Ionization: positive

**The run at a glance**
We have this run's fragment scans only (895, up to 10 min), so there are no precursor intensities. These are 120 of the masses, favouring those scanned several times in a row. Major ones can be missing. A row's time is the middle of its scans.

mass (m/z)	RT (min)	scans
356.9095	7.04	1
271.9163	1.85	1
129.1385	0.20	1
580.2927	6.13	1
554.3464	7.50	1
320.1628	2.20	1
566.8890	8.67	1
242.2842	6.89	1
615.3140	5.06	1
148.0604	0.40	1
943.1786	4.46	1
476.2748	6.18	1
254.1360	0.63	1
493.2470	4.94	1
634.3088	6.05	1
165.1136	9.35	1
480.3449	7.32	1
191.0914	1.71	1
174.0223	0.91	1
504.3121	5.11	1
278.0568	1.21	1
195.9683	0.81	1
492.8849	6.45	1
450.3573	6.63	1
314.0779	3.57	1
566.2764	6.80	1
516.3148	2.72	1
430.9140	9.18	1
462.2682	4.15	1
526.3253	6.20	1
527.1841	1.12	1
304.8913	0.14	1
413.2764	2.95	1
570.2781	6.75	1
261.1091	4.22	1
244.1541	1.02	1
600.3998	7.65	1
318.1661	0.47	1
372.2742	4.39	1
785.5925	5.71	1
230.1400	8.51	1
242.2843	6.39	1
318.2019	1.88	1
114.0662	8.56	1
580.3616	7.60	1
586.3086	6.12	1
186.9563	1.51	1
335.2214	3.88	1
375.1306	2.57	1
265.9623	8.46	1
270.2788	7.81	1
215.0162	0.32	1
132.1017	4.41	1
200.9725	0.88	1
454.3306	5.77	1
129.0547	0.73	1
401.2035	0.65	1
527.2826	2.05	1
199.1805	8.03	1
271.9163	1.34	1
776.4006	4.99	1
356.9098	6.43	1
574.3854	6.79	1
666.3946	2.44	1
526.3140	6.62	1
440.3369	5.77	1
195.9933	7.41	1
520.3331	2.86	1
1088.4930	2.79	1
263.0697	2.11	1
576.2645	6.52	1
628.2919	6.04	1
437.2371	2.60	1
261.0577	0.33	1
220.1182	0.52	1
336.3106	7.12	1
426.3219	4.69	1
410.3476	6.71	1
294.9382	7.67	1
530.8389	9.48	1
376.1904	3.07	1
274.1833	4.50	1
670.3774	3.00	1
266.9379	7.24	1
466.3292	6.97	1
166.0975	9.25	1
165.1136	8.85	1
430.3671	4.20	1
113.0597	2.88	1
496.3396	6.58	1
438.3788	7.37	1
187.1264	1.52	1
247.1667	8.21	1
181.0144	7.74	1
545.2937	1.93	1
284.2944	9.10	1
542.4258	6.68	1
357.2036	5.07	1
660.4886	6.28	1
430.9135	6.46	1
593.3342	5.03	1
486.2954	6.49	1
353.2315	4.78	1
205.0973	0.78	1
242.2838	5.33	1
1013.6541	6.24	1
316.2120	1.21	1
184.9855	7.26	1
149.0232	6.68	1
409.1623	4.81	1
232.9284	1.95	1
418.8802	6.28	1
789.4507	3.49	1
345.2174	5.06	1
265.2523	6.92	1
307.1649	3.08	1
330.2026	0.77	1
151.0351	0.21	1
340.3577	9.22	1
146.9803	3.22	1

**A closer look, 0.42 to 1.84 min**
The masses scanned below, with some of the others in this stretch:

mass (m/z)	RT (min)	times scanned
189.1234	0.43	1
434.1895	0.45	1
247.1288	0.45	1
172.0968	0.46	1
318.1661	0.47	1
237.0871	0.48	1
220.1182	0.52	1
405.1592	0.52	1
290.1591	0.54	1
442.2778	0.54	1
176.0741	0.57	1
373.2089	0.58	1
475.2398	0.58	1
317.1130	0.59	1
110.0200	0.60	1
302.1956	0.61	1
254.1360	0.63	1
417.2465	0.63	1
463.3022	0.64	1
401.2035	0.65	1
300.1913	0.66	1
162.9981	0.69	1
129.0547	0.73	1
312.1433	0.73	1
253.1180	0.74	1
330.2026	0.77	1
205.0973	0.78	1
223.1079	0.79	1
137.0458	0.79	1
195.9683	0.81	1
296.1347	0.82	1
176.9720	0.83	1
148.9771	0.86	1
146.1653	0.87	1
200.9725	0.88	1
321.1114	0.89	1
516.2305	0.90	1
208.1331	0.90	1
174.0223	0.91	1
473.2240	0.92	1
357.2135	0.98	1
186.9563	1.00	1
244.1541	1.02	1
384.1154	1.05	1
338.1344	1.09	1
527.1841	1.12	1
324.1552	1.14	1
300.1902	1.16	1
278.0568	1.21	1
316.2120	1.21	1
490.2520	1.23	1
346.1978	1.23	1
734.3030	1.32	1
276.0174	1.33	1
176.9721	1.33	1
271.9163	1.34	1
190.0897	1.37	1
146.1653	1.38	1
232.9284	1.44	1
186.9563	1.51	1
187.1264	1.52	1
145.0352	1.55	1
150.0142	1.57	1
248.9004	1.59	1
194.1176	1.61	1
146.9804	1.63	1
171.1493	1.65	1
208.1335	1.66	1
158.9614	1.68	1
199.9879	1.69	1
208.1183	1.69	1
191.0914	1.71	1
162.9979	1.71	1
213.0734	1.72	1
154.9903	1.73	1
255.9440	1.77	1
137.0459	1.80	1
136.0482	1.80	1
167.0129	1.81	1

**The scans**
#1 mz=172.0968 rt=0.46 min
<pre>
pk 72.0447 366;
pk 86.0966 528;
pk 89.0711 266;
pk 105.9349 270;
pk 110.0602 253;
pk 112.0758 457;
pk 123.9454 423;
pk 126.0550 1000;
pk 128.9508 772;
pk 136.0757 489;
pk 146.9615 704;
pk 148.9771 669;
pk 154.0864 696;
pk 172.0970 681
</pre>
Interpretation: Ion C8H14NO3+, likely [M+H]+ of C8H13NO3; structure open. (p = 0.76).
Peaks:
  72.0447: C3H6NO+
  86.0966: C5H12N+ loss of C3H2O3
  110.0602: C6H8NO+ loss of C2H6O2
  112.0758: C6H10NO+ loss of C2H4O2
  126.0550: C6H8NO2+ loss of C2H6O
  136.0757: C8H10NO+ loss of 2 H2O
  154.0864: C8H12NO2+ loss of H2O
  172.0970: C8H14NO3+ precursor

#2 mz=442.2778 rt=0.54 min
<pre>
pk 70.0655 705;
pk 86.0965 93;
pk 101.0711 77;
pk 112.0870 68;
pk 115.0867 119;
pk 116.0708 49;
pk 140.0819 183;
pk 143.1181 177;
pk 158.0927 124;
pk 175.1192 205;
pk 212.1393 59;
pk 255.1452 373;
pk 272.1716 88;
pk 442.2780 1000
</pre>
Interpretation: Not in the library, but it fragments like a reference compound (CCC(C)C(N)C(=O)N1CCCC1C(=O)NC(CCCN=C(N)N)C(=O)O) offset by +57.0215 = +C2H3NO. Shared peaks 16, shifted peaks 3. So [M+H]+ of C19H35N7O5. The link is tentative.
Peaks:
  70.0655: C4H8N+
  86.0965: C5H12N+
  112.0870: C5H10N3+
  115.0867: C5H11N2O+
  116.0708: C5H10NO2+
  140.0819: C6H10N3O+
  143.1181: C7H15N2O+
  158.0927: C6H12N3O2+
  175.1192: C6H15N4O2+
  212.1393: C10H18N3O2+
  255.1452: C11H19N4O3+
  272.1716: C11H22N5O3+
  442.2780: C19H36N7O5+ precursor

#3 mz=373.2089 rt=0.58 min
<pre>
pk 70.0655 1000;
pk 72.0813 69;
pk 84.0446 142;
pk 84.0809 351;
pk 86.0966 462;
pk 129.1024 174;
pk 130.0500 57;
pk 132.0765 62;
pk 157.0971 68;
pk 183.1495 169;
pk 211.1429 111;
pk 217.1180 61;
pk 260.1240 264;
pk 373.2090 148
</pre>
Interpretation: Ion C16H29N4O6+, likely [M+H]+ of C16H28N4O6; structure open. (p = 0.99). Likely class: Polypeptides.
Peaks:
  70.0655: C4H8N+
  72.0813: C4H10N+
  84.0446: C4H6NO+
  84.0809: C5H10N+
  86.0966: C5H12N+
  129.1024: C6H13N2O+
  130.0500: C5H8NO3+
  132.0765: C4H10N3O2+
  157.0971: C7H13N2O2+
  183.1495: C10H19N2O+
  217.1180: C9H17N2O4+
  260.1240: C10H18N3O5+
  373.2090: C16H29N4O6+ precursor

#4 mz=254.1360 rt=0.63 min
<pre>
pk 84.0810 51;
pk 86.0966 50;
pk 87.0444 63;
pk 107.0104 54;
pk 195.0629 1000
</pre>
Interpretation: Ion C11H21NNaO4+, likely [M+Na]+ of C11H21NO4; structure open. (p = 0.94).
Peaks:
  84.0810: C5H10N+
  86.0966: C5H12N+
  87.0444: C4H7O2+
  107.0104: C4H4NaO2+
  195.0629: C8H12NaO4+ loss of C3H9N

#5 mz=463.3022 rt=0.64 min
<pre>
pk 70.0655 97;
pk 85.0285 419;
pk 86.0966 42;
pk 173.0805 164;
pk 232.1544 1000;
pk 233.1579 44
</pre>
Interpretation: Appears at about the same time as scan 4, and the two masses fit one molecule, C11H21NO4, as [M+Na]+ there and [2M+H]+ here. The ion is then C22H43N2O8+.
Peaks:
  70.0655: C4H8N+
  85.0285: C4H5O2+
  86.0966: C5H12N+
  173.0805: C8H13O4+
  232.1544: C11H22NO4+

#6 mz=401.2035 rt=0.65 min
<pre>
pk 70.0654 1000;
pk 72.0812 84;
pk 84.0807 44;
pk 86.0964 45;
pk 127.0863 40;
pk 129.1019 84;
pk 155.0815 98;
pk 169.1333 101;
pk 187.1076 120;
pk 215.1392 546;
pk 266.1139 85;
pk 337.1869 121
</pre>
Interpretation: Ion C17H29N4O7+, likely [M+H]+ of C17H28N4O7; structure open. (p = 0.95). Likely class: Polypeptides.
Peaks:
  70.0654: C4H8N+
  72.0812: C4H10N+
  84.0807: C5H10N+
  86.0964: C5H12N+
  127.0863: C6H11N2O+
  129.1019: C6H13N2O+
  155.0815: C7H11N2O2+
  169.1333: C9H17N2O+
  187.1076: C8H15N2O3+
  215.1392: C10H19N2O3+
  266.1139: C12H16N3O4+
  337.1869: C16H25N4O4+ loss of CH2O2 + H2O
Ranked candidates for C17H28N4O7 [M+H]+:
  CC(C)C(NC(=O)C1CCCN1C(=O)C(CCC(=O)O)NC(=O)CN)C(=O)O (in silico) 13%
  other 87%

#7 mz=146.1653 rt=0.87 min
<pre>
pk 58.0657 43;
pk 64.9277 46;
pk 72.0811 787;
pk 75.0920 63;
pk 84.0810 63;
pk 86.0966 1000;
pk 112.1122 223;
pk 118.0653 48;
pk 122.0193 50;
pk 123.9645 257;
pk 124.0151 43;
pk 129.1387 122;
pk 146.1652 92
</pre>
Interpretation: Ion C7H20N3+, likely [M+H]+ of C7H19N3; structure open. (p = 0.97). Likely class: Organonitrogen compounds.
Peaks:
  58.0657: C3H8N+ loss of C4H12N2
  72.0811: C4H10N+ loss of C3H10N2
  75.0920: C3H11N2+ loss of C4H9N
  86.0966: C5H12N+ loss of C2H8N2
  129.1387: C7H17N2+ loss of NH3
  146.1652: C7H20N3+ precursor

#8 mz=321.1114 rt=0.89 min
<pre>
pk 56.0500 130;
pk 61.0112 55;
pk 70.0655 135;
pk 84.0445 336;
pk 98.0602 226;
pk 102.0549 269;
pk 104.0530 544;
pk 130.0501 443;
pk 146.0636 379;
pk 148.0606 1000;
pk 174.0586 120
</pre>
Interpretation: Ion C12H21N2O6S+, likely [M+H]+ of C12H20N2O6S; structure open. (p = 1.00). Likely class: Carboxylic acids and derivatives.
Peaks:
  56.0500: C3H6N+
  61.0112: C2H5S+
  70.0655: C4H8N+
  84.0445: C4H6NO+
  98.0602: C5H8NO+
  102.0549: C4H8NO2+
  104.0530: C4H10NS+
  130.0501: C5H8NO3+
  146.0636: C6H12NOS+
  148.0606: C5H10NO4+
  174.0586: C7H12NO2S+
Ranked candidates for C12H20N2O6S [M+H]+:
  CSCCC(NC(C)=O)C(=O)NC(CCC(=O)O)C(=O)O (in silico) 23%
  other 77%

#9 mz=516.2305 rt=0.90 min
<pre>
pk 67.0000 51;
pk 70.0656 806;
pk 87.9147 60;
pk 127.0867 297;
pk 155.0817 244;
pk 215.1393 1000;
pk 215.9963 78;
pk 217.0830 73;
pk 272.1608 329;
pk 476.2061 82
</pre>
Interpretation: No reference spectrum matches. No formula scored well. Low-mass fragments fit 155.0817 C7H11N2O2+, 127.0867 C6H11N2O+, 70.0656 C4H8N+.

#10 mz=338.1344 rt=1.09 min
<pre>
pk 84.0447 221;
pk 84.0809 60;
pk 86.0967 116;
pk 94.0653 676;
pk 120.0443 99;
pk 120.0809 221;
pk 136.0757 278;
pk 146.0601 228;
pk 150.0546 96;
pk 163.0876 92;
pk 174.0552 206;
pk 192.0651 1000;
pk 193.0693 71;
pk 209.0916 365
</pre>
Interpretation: Ion C15H20N3O6+, likely [M+H]+ of C15H19N3O6; structure open. (p = 0.98). Likely class: Carboxylic acids and derivatives.
Peaks:
  84.0447: C4H6NO+
  84.0809: C5H10N+
  86.0967: C5H12N+
  94.0653: C6H8N+
  120.0443: C7H6NO+
  120.0809: C8H10N+
  136.0757: C8H10NO+
  146.0601: C9H8NO+
  150.0546: C8H8NO2+
  163.0876: C9H11N2O+
  174.0552: C10H8NO2+
  192.0651: C10H10NO3+
  209.0916: C10H13N2O3+
Ranked candidates for C15H19N3O6 [M+H]+:
  Nc1ccccc1C(=O)CC(NC(=O)CCC(N)C(=O)O)C(=O)O (in silico) 20%
  other 80%

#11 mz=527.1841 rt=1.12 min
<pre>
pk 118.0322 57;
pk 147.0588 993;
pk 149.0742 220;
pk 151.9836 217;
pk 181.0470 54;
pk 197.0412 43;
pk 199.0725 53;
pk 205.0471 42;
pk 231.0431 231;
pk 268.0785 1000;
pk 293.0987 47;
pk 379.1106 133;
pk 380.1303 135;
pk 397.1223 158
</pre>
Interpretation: Ion C19H35N4O9S2+, likely [M+H]+ of C19H34N4O9S2; structure open. (p = 0.93). Likely class: Carboxylic acids and derivatives.
Peaks:
  118.0322: C4H8NOS+
  147.0588: C5H11N2OS+
  149.0742: C5H13N2OS+
  181.0470: C5H13N2OS2+
  205.0471: C7H13N2OS2+
  231.0431: C8H11N2O4S+
  380.1303: C14H26N3O5S2+
  397.1223: C13H25N4O6S2+
Ranked candidates for C19H34N4O9S2 [M+H]+:
  CC(C)(CO)C(O)C(=O)NCCC(=O)NCCSSCC(NC(=O)CCC(N)C(=O)O)C(=O)O (in silico) 21%
  other 79%

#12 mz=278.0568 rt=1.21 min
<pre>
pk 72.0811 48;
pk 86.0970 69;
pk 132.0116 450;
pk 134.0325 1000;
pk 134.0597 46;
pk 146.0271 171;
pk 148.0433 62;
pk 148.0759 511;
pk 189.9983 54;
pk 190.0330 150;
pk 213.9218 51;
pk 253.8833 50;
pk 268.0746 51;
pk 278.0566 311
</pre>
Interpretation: Ion C10H13N3NaO3S+, likely [M+Na]+ of C10H13N3O3S; structure open. This scan alone may not settle the call. (p = 0.88).
Peaks:
  72.0811: C4H10N+
  132.0116: C4H6NO2S+
  134.0325: C4H5N3NaO+
  134.0597: C8H8NO+
  146.0271: C5H8NO2S+
  148.0433: C5H10NO2S+
  148.0759: C9H10NO+
  190.0330: C10H8NOS+
  278.0566: C10H13N3NaO3S+ precursor
Ranked candidates for C10H13N3O3S [M+Na]+:
  C=C1C(O)C(CO)SC1n1ccc(N)nc1=O 14%
  C=C1C(S)C(CO)OC1n1ccc(N)nc1=O 3%
  other 83%

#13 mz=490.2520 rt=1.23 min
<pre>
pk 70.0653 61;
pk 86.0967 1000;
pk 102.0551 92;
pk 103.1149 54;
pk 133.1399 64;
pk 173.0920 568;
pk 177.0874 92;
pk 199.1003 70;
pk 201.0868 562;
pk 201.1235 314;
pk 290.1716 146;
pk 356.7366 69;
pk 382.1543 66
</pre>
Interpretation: Ion C20H36N5O9+, likely [M+H]+ of C20H35N5O9; structure open. (p = 0.97). Likely class: Polypeptides.
Peaks:
  70.0653: C4H8N+
  86.0967: C5H12N+
  102.0551: C4H8NO2+
  173.0920: C7H13N2O3+
  177.0874: C6H13N2O4+
  201.0868: C8H13N2O4+
  201.1235: C9H17N2O3+
  290.1716: C12H24N3O5+

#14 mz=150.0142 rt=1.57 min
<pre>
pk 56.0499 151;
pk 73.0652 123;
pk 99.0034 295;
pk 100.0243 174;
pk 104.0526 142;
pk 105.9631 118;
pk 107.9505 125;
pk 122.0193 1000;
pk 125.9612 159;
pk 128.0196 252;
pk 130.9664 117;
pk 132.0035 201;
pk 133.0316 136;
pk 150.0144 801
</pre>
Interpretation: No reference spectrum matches. No formula scored well. Mass differences fit H2O to 132.0035, CO to 122.0193.

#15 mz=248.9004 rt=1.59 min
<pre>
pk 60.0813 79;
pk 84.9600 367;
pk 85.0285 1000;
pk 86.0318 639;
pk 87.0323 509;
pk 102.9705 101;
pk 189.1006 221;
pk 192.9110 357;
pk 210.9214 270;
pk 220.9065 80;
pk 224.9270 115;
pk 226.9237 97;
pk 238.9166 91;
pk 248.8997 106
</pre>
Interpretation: Reads as inorganic or metal-containing ion. This scan alone may not settle the call. (p = 0.78)

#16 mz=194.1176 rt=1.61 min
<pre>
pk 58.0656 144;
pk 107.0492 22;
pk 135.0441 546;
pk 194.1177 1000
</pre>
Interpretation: Tentatively (4-carboxyphenyl)methyl-trimethylazanium, C[N+](C)(C)Cc1ccc(C(=O)O)cc1 (C11H16NO2, [M]+). (p = 0.58).
Peaks:
  58.0656: C3H8N+
  107.0492: C7H7O+ loss of C4H9NO
  135.0441: C8H7O2+ loss of C3H9N
  194.1177: C11H16NO2+ precursor
Ranked candidates for C11H16NO2 [M]+:
  (4-carboxyphenyl)methyl-trimethylazanium, C[N+](C)(C)Cc1ccc(C(=O)O)cc1 58%
  (3-carboxyphenyl)methyl-trimethylazanium, C[N+](C)(C)Cc1cccc(C(=O)O)c1 6%
  other 36%

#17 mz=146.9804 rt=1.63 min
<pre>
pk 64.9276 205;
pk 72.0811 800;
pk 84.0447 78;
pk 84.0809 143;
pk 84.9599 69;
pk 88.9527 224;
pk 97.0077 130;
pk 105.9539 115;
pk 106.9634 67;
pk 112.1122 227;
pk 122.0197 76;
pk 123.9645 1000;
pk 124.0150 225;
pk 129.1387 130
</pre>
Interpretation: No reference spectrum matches. No formula scored well.

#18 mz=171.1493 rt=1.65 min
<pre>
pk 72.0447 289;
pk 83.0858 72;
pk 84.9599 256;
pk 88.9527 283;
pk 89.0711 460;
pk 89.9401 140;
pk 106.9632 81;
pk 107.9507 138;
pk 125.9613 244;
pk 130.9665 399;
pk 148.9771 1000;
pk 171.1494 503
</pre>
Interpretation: Ion formula probably C9H19N2O+. Some main peaks are unassigned, so the spectrum may be mixed.

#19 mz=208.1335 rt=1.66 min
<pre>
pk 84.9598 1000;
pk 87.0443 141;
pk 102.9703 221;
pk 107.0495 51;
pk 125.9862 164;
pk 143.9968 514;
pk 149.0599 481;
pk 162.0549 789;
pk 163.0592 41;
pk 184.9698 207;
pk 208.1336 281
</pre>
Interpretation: Ion formula probably C12H18NO2+. Some main peaks are unassigned, so the spectrum may be mixed.

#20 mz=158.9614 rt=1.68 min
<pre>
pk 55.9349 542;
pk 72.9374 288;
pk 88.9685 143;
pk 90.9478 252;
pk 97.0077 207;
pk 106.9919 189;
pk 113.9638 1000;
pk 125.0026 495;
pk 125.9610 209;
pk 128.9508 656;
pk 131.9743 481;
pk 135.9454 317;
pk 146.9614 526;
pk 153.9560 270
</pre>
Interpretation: Reads as salt cluster ion. (p = 0.80)

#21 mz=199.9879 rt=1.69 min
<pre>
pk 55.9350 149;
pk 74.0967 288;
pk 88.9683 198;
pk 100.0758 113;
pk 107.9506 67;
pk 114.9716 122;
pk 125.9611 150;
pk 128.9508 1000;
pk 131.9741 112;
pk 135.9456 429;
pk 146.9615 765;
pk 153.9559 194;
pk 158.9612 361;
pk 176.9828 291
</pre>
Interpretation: Reads as inorganic or metal-containing ion. (p = 0.80)

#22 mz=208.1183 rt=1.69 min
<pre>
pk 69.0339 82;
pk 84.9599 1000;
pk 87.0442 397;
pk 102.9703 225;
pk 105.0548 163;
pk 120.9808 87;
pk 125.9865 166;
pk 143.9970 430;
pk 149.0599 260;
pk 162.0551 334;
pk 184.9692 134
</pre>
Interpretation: Ion C8H18NO5+, likely [M+NH4]+ of C8H14O5; structure open. Some main peaks are unassigned, so the spectrum may be mixed.

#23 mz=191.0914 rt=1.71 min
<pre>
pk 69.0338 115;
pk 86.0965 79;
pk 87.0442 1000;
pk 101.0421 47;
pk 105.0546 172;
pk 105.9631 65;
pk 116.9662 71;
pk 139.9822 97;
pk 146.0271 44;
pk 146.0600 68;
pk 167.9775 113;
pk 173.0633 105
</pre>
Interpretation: Comes out with scan 22, and the two masses fit one molecule, C8H14O5, as [M+NH4]+ there and [M+H]+ here. The ion is then C8H15O5+.
Peaks:
  69.0338: C4H5O+
  87.0442: C4H7O2+
  105.0546: C4H9O3+ loss of C4H6O2
Ranked candidates for C8H14O5 [M+H]+:
  CC(O)CC(=O)OC(C)CC(=O)O 15%
  other 85%

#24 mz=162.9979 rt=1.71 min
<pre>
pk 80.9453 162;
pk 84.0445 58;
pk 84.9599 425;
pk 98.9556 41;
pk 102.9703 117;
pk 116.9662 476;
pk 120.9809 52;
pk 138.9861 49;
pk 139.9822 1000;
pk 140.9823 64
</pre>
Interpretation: Reads as inorganic or metal-containing ion. This scan alone may not settle the call. (p = 0.78)

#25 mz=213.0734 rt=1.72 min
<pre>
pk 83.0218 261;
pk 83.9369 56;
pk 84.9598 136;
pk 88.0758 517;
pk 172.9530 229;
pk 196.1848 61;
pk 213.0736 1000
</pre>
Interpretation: Comes out with scan 22, and the two masses fit one molecule, C8H14O5, as [M+NH4]+ there and [M+Na]+ here. The ion is then C8H14NaO5+.

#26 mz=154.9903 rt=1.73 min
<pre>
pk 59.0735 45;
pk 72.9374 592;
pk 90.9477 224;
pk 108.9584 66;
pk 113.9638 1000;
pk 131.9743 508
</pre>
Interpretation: Reads as inorganic or metal-containing ion. (p = 0.80)

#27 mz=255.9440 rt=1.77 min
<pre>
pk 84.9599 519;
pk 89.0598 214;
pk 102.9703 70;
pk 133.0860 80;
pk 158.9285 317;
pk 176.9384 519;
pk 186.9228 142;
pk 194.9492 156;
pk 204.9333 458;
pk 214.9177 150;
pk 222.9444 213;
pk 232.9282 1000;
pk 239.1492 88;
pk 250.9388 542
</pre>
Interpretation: Reads as inorganic or metal-containing ion. (p = 0.80)

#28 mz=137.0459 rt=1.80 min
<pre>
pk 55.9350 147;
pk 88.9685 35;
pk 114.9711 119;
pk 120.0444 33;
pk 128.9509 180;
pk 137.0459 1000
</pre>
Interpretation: Ion formula probably C5H5N4O+. May be an in-source fragment.

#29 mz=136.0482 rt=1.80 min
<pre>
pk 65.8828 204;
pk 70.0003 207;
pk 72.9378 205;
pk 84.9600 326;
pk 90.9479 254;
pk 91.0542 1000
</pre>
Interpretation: Ion formula probably C4H7N3NaO+. This ion alone may not settle the call.

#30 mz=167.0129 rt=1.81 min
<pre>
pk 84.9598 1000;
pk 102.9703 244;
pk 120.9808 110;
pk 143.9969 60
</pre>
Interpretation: Reads as inorganic or metal-containing ion. (p = 0.80)

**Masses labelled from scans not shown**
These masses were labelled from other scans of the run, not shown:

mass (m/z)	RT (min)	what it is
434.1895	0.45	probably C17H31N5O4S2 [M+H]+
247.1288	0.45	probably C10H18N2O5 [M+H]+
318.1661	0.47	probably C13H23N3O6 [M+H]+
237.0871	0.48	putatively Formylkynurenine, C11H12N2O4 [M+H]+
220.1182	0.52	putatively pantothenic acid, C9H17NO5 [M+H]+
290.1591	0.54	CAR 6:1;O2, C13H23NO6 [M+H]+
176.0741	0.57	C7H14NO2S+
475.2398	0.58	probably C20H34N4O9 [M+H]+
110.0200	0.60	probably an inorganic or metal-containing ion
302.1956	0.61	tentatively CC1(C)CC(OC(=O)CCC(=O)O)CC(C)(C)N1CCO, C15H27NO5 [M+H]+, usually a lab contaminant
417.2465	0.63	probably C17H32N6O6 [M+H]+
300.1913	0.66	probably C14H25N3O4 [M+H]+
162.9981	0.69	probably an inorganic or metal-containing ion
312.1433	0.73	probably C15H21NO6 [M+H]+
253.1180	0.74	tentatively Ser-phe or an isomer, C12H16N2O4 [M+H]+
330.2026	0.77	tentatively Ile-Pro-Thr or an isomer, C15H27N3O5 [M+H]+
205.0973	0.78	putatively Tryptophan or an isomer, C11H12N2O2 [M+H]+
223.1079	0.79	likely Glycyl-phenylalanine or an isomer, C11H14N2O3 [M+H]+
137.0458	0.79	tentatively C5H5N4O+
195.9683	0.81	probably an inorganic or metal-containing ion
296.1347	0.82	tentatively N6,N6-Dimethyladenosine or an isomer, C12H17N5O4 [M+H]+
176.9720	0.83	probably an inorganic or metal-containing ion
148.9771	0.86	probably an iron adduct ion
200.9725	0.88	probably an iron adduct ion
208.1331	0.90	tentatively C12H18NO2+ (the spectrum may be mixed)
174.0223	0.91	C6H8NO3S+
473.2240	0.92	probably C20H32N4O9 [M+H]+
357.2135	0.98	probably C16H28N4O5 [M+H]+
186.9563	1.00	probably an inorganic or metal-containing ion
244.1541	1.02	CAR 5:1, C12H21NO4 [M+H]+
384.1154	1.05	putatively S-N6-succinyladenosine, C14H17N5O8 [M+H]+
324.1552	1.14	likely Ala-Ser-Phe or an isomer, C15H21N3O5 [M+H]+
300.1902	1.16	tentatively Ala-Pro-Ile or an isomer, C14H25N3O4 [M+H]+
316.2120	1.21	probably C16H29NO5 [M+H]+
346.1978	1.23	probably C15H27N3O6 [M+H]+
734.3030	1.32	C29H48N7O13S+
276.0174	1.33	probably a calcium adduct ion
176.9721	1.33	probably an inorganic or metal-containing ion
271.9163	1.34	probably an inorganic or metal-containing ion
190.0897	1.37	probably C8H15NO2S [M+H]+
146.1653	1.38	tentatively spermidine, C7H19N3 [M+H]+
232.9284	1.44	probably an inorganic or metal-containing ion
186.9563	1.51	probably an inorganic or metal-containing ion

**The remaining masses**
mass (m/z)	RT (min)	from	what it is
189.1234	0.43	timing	probably [M+NH4]+ of the molecule that gives 172.0968 (C8H13NO3)
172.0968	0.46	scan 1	probably C8H13NO3 [M+H]+
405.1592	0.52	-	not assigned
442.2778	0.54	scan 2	probably C19H35N7O5 [M+H]+
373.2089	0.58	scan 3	probably C16H28N4O6 [M+H]+
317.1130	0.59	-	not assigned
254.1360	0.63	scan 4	probably C11H21NO4 [M+Na]+
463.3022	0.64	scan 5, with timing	probably [2M+H]+ of the molecule that gives 254.1360 (C11H21NO4)
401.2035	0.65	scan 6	probably C17H28N4O7 [M+H]+
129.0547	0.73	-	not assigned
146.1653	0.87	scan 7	probably C7H19N3 [M+H]+
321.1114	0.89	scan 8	probably C12H20N2O6S [M+H]+
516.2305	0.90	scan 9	not assigned
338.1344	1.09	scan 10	probably C15H19N3O6 [M+H]+
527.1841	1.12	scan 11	probably C19H34N4O9S2 [M+H]+
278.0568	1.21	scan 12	probably C10H13N3O3S [M+Na]+
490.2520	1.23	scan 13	probably C20H35N5O9 [M+H]+
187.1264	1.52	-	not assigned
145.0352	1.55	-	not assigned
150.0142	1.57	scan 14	not assigned
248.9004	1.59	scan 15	probably an inorganic or metal-containing ion
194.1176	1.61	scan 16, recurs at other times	tentatively (4-carboxyphenyl)methyl-trimethylazanium, C11H16NO2 [M]+, usually a lab contaminant (perhaps background, or a peak's tail)
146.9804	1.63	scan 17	not assigned
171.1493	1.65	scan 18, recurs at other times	tentatively C9H19N2O+ (the spectrum may be mixed) (perhaps background, or a peak's tail)
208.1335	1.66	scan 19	tentatively C12H18NO2+ (the spectrum may be mixed)
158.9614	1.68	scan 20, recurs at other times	probably a salt cluster ion (perhaps background, or a peak's tail)
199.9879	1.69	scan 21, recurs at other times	probably an inorganic or metal-containing ion (perhaps background, or a peak's tail)
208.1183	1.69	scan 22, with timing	probably [M+NH4]+ of the molecule that gives 191.0914 (C8H14O5)
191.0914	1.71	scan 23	probably C8H14O5 [M+H]+
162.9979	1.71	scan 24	probably an inorganic or metal-containing ion
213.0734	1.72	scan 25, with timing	probably [M+Na]+ of the molecule that gives 191.0914 (C8H14O5)
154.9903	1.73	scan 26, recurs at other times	probably an inorganic or metal-containing ion (perhaps background, or a peak's tail)
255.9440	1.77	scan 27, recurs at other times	probably an inorganic or metal-containing ion (perhaps background, or a peak's tail)
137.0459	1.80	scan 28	tentatively C5H5N4O+
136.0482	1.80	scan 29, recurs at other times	tentatively C4H7N3NaO+ (perhaps background, or a peak's tail)
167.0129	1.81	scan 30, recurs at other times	probably an inorganic or metal-containing ion (perhaps background, or a peak's tail)

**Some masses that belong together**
- At 0.46 min, 2 masses probably come from one molecule, C8H13NO3: 172.0968 [M+H]+ and 189.1234 [M+NH4]+.
- At 0.63 min, 2 masses probably come from one molecule, C11H21NO4: 254.1360 [M+Na]+ and 463.3022 [2M+H]+.
- At 1.71 min, 3 masses probably come from one molecule, C8H14O5: 191.0914 [M+H]+, 213.0734 [M+Na]+ and 208.1183 [M+NH4]+.